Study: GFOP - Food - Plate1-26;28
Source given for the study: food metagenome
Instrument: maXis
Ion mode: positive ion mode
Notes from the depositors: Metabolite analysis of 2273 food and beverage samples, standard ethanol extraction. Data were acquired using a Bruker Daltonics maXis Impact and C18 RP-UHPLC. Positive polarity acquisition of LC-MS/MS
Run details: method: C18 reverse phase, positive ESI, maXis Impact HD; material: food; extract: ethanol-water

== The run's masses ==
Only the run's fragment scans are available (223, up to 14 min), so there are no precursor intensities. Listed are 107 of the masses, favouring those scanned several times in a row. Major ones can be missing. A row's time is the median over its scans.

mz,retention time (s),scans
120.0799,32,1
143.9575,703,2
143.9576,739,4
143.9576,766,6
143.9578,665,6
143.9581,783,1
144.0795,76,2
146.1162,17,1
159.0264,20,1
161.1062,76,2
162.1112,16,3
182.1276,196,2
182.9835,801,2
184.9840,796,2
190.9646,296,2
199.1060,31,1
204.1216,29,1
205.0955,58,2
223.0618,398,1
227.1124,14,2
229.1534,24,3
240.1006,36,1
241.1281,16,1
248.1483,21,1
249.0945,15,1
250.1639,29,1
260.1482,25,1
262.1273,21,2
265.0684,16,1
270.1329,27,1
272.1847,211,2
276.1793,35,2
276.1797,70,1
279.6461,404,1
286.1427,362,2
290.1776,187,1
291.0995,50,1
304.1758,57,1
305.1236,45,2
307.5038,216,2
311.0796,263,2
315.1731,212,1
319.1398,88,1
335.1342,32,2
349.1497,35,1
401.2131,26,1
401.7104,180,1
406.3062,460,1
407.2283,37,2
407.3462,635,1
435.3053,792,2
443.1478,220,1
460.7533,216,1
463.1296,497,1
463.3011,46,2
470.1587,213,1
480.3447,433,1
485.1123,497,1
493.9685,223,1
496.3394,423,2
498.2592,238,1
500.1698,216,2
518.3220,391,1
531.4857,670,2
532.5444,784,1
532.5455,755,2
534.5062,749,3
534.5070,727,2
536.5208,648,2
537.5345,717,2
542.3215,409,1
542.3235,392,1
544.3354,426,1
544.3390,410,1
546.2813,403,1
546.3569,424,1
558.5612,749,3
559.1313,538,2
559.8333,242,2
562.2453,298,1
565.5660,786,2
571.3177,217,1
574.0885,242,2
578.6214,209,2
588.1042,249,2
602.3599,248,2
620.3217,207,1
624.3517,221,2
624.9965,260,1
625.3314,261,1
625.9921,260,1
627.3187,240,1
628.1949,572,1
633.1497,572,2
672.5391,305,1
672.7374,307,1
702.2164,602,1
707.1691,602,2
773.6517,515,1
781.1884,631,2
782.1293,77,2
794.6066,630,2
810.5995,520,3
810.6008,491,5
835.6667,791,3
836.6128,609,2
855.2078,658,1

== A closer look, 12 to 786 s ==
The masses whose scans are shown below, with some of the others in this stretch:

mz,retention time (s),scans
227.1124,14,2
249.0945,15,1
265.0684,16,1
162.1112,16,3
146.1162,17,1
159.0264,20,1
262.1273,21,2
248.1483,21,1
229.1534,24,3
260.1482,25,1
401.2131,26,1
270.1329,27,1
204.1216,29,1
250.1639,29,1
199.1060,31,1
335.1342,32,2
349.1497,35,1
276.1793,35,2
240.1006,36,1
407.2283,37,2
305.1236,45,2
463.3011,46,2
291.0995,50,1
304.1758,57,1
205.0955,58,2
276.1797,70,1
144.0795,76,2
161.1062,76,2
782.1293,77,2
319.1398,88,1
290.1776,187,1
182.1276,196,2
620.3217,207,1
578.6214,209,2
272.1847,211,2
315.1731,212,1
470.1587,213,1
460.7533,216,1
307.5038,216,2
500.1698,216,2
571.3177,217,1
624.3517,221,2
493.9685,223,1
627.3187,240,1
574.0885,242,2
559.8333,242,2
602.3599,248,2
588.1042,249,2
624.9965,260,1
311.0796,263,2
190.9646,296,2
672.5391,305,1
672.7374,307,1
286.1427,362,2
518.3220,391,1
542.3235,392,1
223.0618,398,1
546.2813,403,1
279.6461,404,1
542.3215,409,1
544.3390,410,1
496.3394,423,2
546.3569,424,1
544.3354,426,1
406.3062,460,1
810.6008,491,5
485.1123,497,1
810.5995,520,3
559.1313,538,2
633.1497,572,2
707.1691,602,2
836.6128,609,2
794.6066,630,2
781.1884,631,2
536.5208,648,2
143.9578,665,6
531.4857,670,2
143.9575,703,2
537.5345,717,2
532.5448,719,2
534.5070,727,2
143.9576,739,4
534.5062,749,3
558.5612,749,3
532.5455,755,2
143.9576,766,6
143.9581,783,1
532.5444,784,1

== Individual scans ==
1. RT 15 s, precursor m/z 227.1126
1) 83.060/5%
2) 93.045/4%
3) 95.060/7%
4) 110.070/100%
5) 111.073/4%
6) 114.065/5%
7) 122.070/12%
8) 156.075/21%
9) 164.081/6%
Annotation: [M+H]+ of Carnosine (C9H14N4O3); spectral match. NCCC(O)=NC(Cc1cnc[nH]1)C(=O)O Isomers are not excluded. Class: Organic acids and derivatives / Peptidomimetics.

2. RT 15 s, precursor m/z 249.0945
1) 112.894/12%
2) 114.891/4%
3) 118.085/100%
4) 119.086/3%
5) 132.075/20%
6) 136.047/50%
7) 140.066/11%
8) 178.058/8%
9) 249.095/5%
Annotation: Elutes with scan 1, and together they fit one molecule, C9H14N4O3, as [M+H]+ there and [M+Na]+ here. [M+Na]+ of C9H14N4O3, probably Carnosine, NCCC(=O)NC(Cc1cnc[nH]1)C(=O)O. (p = 0.82) Likely class: Peptidomimetics. This ion alone may not settle the call.

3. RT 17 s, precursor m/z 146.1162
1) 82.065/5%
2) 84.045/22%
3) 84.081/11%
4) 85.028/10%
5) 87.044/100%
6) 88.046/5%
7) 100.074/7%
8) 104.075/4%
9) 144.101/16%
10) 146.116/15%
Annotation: Neutral losses: C3H9N to 87.044. Best ion formula, uncertain: C7H16NO2+. A better scan would help confirm this. (p = 0.84)

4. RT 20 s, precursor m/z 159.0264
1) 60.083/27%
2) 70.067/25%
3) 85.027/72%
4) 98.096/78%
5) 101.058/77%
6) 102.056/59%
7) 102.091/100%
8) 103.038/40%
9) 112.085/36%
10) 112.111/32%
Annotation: Neutral losses: C2H2O3 to 85.027. By mass alone: 103.038 C4H7O3+. No formula scored well. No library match.

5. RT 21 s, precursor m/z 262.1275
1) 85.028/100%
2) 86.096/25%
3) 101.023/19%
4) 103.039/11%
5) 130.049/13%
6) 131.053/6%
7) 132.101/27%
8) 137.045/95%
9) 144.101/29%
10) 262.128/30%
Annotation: Fragments are those of a acylcarnitine. Mass fits CAR 4:1;O2, C11H19NO6, as [M+H]+. Only the carbons, unsaturation and extra oxygens of the chain are known.

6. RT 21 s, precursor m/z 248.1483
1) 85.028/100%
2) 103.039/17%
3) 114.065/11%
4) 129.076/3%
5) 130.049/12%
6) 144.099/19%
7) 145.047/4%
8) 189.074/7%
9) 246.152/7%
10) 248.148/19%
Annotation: acylcarnitine; CAR 4:0;O; C11H21NO5; [M+H]+. The places of the oxygens and of any double bond are not determined.

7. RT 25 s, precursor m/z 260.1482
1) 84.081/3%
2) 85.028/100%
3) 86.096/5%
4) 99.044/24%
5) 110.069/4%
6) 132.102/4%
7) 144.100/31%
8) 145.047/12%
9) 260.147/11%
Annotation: acylcarnitine; CAR 5:1;O; C12H21NO5; [M+H]+. The places of the oxygens and of any double bond are not determined.

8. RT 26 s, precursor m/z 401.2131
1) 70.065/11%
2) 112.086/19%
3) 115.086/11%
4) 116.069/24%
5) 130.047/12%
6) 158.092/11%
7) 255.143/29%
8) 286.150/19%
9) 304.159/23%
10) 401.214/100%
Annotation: Likely formula C16H28N6O6 ([M+H]+, ion C16H29N6O6+). (p = 0.97) Likely class: Polypeptides.

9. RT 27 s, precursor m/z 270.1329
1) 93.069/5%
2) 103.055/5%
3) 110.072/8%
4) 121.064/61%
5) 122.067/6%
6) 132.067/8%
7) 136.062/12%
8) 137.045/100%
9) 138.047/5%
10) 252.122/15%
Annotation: Neutral losses: H2O to 252.122. Likely formula C13H19NO5 ([M+H]+, ion C13H20NO5+). (p = 0.87) Likely class: Phenols. A better scan would help confirm this.

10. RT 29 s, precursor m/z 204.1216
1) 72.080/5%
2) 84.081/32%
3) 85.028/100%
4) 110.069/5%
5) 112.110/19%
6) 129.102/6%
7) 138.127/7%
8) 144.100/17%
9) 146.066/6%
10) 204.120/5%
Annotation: Ion formula C9H18NO4+; adduct and structure open. (p = 1.00)

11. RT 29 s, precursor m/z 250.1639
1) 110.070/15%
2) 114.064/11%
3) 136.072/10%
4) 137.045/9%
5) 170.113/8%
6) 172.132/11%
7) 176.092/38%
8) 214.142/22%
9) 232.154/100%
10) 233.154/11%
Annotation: Likely formula C11H23NO5 ([M+H]+, ion C11H24NO5+). (p = 0.96). Likely class: Organooxygen compounds.
Candidates for C11H23NO5 [M+H]+, with the chance of each: 3,4,5,6-tetrahydroxy-2-(pentylamino)hexanal, CCCCCNC(C=O)C(O)C(O)C(O)CO 0.17; CC(C)CCNC(C=O)C(O)C(O)C(O)CO (in silico) 0.06; CC(C)CCNCC1OC(O)(CO)C(O)C1O 0.04; none of these 0.73

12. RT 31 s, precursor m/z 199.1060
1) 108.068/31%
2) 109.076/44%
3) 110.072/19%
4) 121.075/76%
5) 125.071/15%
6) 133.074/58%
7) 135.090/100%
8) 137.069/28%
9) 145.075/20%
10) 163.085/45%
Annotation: Likely formula C9H14N2O3 ([M+H]+, ion C9H15N2O3+). (p = 0.99). Likely class: Diazines.
Candidates for C9H14N2O3 [M+H]+, with the chance of each: 2-Methyl-3-(2',3',4'-trihydroxybutyl)pyrazine, Cc1nccnc1CC(O)C(O)CO 0.36; 4-(6-methylpyrazin-2-yl)butane-1,2,3-triol, Cc1cncc(CC(O)C(O)CO)n1 0.17; none of these 0.47

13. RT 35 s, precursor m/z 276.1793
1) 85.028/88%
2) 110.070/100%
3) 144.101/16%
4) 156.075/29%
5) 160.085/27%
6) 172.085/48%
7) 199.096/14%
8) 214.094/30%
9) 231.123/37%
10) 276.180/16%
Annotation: [M+H]+ of CAR 6:0;O, C13H25NO5 (rule-based lipid annotation). Only the carbons, unsaturation and extra oxygens of the chain are known.

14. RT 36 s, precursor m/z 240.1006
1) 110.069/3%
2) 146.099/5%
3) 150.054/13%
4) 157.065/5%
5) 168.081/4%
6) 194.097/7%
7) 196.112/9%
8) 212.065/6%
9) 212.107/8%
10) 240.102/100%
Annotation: Best ion formula, uncertain: C15H14NO2+. (p = 0.66).
Candidates for C15H13NO2 [M+H]+, with the chance of each: 5-(2,3-dihydro-1H-inden-5-yl)pyridine-3-carboxylic acid, O=C(O)c1cncc(-c2ccc3c(c2)CCC3)c1 0.10; 4-(1,3-dihydroisoindol-2-yl)benzoic acid, O=C(O)c1ccc(N2Cc3ccccc3C2)cc1 0.04; none of these 0.86

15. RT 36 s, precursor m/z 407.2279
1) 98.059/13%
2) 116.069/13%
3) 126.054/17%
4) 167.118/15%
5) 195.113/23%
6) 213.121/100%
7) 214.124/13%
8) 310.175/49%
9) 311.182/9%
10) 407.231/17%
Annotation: Likely formula C20H30N4O5 ([M+H]+, ion C20H31N4O5+). (p = 0.99).
Candidates for C20H30N4O5 [M+H]+, with the chance of each: O=C(O)C1CCCN1C(=O)C1CCCN1C(=O)C1CCCN1C(=O)C1CCCN1 (in silico) 0.22; O=C(OC(=O)C1CCCN1C(=O)C1CCCN1)C1CCCN1C(=O)C1CCCN1 0.04; none of these 0.74

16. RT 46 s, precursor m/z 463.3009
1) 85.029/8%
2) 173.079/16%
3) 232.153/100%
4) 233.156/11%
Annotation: Ion formula C22H43N2O8+; adduct and structure open. (p = 0.97)

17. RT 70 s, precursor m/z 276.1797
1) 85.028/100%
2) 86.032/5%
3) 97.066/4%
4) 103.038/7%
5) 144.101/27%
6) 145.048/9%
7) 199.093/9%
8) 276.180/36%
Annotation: acylcarnitine; CAR 6:0;O; C13H25NO5; [M+H]+.

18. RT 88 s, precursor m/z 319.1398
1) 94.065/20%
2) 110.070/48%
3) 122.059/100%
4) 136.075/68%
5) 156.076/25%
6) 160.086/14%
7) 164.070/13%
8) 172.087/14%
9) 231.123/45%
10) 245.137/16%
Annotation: Neutral losses: C2H2O3 to 245.137. Best ion formula, uncertain: C15H19N4O4+. (p = 0.67) Likely class: Carboxylic acids and derivatives.

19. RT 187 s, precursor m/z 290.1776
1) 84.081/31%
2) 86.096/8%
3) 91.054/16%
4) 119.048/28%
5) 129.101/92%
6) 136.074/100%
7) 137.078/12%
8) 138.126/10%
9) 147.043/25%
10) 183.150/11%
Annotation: By mass alone: 91.054 C7H7+, 86.096 C5H12N+, 84.081 C5H10N+. No formula scored well. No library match.

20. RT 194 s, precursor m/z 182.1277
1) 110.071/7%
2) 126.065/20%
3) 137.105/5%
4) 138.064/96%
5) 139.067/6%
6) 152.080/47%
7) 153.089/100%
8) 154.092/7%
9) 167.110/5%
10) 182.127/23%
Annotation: Likely formula C9H15N3O ([M+H]+, ion C9H16N3O+). (p = 0.99)

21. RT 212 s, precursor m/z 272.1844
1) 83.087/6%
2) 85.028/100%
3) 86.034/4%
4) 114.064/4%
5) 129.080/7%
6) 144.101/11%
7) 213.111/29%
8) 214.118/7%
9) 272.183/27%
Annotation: CAR 7:1, C14H25NO4, [M+H]+; acylcarnitine by its class-specific fragments.

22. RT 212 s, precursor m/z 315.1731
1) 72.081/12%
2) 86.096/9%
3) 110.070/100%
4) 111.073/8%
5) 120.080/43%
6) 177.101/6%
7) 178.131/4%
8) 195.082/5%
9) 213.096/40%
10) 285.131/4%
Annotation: By mass alone: 86.096 C5H12N+, 72.081 C4H10N+. No formula scored well. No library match.

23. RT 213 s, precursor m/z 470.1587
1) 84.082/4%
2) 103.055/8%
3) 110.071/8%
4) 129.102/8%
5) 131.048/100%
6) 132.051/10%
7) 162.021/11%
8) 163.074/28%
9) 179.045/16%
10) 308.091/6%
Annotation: Likely formula C20H27N3O8S ([M+H]+, ion C20H28N3O8S+). (p = 0.98). Likely class: Carboxylic acids and derivatives.
Candidates for C20H27N3O8S [M+H]+, with the chance of each: COc1cc(C=CCSCC(NC(=O)CCC(N)C(=O)O)C(=O)NCC(=O)O)ccc1O 0.23; COc1cc(C=CCNC(CCC(=O)NC(CS)C(=O)NCC(=O)O)C(=O)O)ccc1O (in silico) 0.05; none of these 0.72

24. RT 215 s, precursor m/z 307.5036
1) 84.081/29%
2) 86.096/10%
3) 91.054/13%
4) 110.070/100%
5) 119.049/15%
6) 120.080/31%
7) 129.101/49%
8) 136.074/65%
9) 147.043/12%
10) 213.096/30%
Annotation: By mass alone: 86.096 C5H12N+, 84.081 C5H10N+. No formula scored well. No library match.

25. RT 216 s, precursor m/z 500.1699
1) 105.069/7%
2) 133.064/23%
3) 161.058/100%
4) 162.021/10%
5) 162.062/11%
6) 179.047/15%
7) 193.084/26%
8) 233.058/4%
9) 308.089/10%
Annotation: Likely formula C21H29N3O9S ([M+H]+, ion C21H30N3O9S+). (p = 0.99). Likely class: Carboxylic acids and derivatives.
Candidates for C21H29N3O9S [M+H]+, with the chance of each: S-sinapylglutathione, COc1cc(C=CCSCC(NC(=O)CCC(N)C(=O)O)C(=O)NCC(=O)O)cc(OC)c1O 0.43; sinapyl-glutathione, COc1cc(C=CCNC(CCC(=O)NC(CS)C(=O)NCC(=O)O)C(=O)O)cc(OC)c1O 0.06; none of these 0.51

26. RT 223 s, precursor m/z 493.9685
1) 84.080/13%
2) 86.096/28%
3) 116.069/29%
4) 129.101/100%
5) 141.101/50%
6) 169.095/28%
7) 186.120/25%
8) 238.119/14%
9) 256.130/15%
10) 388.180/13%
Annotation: By mass alone: 116.069 C5H10NO2+, 86.096 C5H12N+, 84.080 C5H10N+. No formula scored well. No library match.

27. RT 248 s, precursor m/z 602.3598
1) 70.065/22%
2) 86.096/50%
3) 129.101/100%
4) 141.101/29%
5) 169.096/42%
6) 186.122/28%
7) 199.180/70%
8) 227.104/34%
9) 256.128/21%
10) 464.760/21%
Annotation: By mass alone: 86.096 C5H12N+, 70.065 C4H8N+. No formula scored well. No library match.

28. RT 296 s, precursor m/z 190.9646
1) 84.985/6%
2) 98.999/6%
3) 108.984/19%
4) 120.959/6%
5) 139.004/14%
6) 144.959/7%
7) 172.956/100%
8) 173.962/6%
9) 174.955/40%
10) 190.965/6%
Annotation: Likely formula C7H4Cl2O2 ([M+H]+, ion C7H5Cl2O2+). (p = 0.99). Likely class: Benzene and substituted derivatives.
Candidates for C7H4Cl2O2 [M+H]+, with the chance of each: 2,4-Dichlorobenzoic acid, O=C(O)c1ccc(Cl)cc1Cl 0.45; 2,6-dichlorobenzoic acid, O=C(O)c1c(Cl)cccc1Cl 0.05; 2,5-dichlorobenzoic acid, O=C(O)c1cc(Cl)ccc1Cl 0.05; none of these 0.45

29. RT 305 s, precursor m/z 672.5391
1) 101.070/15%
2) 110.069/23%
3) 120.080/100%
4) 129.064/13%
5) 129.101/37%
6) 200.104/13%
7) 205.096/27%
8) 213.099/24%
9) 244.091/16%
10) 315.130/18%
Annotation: By mass alone: 101.070 C4H9N2O+. No formula scored well. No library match.

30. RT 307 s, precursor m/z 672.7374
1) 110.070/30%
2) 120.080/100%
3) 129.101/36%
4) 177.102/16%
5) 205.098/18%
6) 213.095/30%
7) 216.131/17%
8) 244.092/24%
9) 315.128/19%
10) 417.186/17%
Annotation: No formula scored well. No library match.

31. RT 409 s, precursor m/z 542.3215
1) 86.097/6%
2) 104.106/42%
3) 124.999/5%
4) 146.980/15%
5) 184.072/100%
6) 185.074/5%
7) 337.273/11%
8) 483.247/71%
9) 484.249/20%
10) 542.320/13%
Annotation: Ion formula C26H50NNaO7P+; adduct and structure open. (p = 0.99) Likely class: Glycerophospholipids.

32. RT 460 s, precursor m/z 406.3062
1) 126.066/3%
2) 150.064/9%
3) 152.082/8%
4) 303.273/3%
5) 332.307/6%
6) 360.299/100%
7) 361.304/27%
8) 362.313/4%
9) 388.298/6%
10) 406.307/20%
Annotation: Likely formula C23H39N3O3 ([M+H]+, ion C23H40N3O3+). (p = 0.92)

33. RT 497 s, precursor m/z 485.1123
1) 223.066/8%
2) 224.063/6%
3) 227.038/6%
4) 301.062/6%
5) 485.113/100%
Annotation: Ion formula C23H21F3N2NaO3S+; adduct and structure open. This ion alone may not settle the call. (p = 0.90)

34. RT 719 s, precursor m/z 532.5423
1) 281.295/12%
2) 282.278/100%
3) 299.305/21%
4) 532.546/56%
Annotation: Best ion formula, uncertain: C34H71NNaO+. This ion alone may not settle the call.

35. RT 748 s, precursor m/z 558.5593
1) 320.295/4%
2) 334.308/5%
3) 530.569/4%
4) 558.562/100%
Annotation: Best ion formula, uncertain: C38H72NO+. (p = 0.84)

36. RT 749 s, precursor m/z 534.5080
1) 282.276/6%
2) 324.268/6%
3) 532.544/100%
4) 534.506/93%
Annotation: Likely inorganic or metal-containing ion. (p = 0.80)

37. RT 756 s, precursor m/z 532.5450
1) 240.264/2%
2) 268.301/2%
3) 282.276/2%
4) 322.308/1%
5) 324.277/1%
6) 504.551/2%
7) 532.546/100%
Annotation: Neutral losses: CO to 504.551. [M+H]+ of C36H69NO; a weak lead is N-[(E)-octadec-9-enyl]octadec-9-enamide, CCCCCCCCC=CCCCCCCCCNC(=O)CCCCCCCC=CCCCCCCCC or something close to it. (p = 0.63)

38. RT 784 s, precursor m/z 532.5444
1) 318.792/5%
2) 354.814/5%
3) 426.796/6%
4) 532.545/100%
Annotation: Best ion formula, uncertain: C34H71NNaO+. This ion alone may not settle the call.

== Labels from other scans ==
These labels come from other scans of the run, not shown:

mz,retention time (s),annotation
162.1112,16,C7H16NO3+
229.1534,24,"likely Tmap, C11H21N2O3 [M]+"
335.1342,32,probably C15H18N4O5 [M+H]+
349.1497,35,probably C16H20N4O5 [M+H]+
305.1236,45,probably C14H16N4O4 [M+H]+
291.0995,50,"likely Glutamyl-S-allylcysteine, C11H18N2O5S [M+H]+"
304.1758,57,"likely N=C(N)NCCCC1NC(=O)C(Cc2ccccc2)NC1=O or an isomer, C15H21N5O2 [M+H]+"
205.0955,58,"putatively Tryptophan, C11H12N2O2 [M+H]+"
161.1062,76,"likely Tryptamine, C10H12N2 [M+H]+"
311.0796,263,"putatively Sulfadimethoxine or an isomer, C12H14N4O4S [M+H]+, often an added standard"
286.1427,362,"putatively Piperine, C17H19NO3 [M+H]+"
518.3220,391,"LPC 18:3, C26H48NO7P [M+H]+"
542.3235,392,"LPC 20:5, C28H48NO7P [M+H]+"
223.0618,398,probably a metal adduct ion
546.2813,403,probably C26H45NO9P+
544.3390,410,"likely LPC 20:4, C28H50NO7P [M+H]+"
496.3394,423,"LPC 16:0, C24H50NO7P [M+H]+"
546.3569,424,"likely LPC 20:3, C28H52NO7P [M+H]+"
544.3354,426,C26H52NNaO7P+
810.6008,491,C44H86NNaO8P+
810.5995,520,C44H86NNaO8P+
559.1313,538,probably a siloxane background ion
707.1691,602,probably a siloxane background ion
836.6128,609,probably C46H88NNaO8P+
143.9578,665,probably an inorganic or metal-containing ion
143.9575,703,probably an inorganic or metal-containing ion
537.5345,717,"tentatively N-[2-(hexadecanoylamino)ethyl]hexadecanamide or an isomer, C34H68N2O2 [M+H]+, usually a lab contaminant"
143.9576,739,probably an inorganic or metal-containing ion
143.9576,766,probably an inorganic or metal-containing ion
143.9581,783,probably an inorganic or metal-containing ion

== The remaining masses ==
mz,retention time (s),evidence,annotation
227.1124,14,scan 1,"putatively Carnosine, C9H14N4O3 [M+H]+"
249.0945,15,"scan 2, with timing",probably [M+Na]+ of the molecule that gives 227.1124 (putatively Carnosine)
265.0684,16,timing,probably [M+K]+ of the molecule that gives 227.1124 (putatively Carnosine)
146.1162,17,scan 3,tentatively C7H16NO2+
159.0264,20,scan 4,unknown
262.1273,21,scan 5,"CAR 4:1;O2, C11H19NO6 [M+H]+"
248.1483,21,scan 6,"CAR 4:0;O, C11H21NO5 [M+H]+"
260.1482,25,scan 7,"CAR 5:1;O, C12H21NO5 [M+H]+"
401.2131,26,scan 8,probably C16H28N6O6 [M+H]+
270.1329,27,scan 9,probably C13H19NO5 [M+H]+
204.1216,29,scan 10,C9H18NO4+
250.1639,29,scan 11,probably C11H23NO5 [M+H]+
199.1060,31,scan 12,probably C9H14N2O3 [M+H]+
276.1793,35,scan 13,"CAR 6:0;O, C13H25NO5 [M+H]+"
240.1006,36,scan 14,tentatively C15H14NO2+
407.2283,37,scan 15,probably C20H30N4O5 [M+H]+
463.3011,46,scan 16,C22H43N2O8+
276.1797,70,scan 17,"CAR 6:0;O, C13H25NO5 [M+H]+"
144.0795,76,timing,probably [M+H-NH3]+ of the molecule that gives 161.1062 (likely Tryptamine)
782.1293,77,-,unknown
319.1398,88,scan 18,tentatively C15H19N4O4+
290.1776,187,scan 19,unknown
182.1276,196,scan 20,probably C9H15N3O [M+H]+
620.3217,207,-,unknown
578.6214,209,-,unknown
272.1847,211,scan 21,"CAR 7:1, C14H25NO4 [M+H]+"
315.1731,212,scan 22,unknown
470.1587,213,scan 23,probably C20H27N3O8S [M+H]+
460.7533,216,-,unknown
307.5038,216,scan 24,unknown
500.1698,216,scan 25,probably C21H29N3O9S [M+H]+
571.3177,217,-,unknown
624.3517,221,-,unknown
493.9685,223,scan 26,unknown
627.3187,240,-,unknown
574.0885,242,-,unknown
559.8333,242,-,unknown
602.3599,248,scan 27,unknown
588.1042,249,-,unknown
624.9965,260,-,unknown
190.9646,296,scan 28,probably C7H4Cl2O2 [M+H]+
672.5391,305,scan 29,unknown
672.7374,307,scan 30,unknown
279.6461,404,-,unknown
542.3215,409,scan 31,C26H50NNaO7P+
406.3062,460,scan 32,probably C23H39N3O3 [M+H]+
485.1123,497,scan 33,probably C23H21F3N2NaO3S+
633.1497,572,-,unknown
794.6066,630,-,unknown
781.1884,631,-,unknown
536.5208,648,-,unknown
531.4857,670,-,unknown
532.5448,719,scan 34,tentatively C34H71NNaO+
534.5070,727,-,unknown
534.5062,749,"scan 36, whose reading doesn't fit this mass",unknown
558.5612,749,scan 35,tentatively C38H72NO+
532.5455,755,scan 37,"tentatively N-[(E)-octadec-9-enyl]octadec-9-enamide or an isomer, C36H69NO [M+H]+, usually a lab contaminant"
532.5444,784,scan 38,tentatively C34H71NNaO+

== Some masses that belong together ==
- At 14 s, 3 masses probably come from one molecule, putatively Carnosine (C9H14N4O3): 227.1124 [M+H]+, 249.0945 [M+Na]+ and 265.0684 [M+K]+.
- At 76 s, 2 masses probably come from one molecule, likely Tryptamine (C10H12N2): 161.1062 [M+H]+ and 144.0795 [M+H-NH3]+.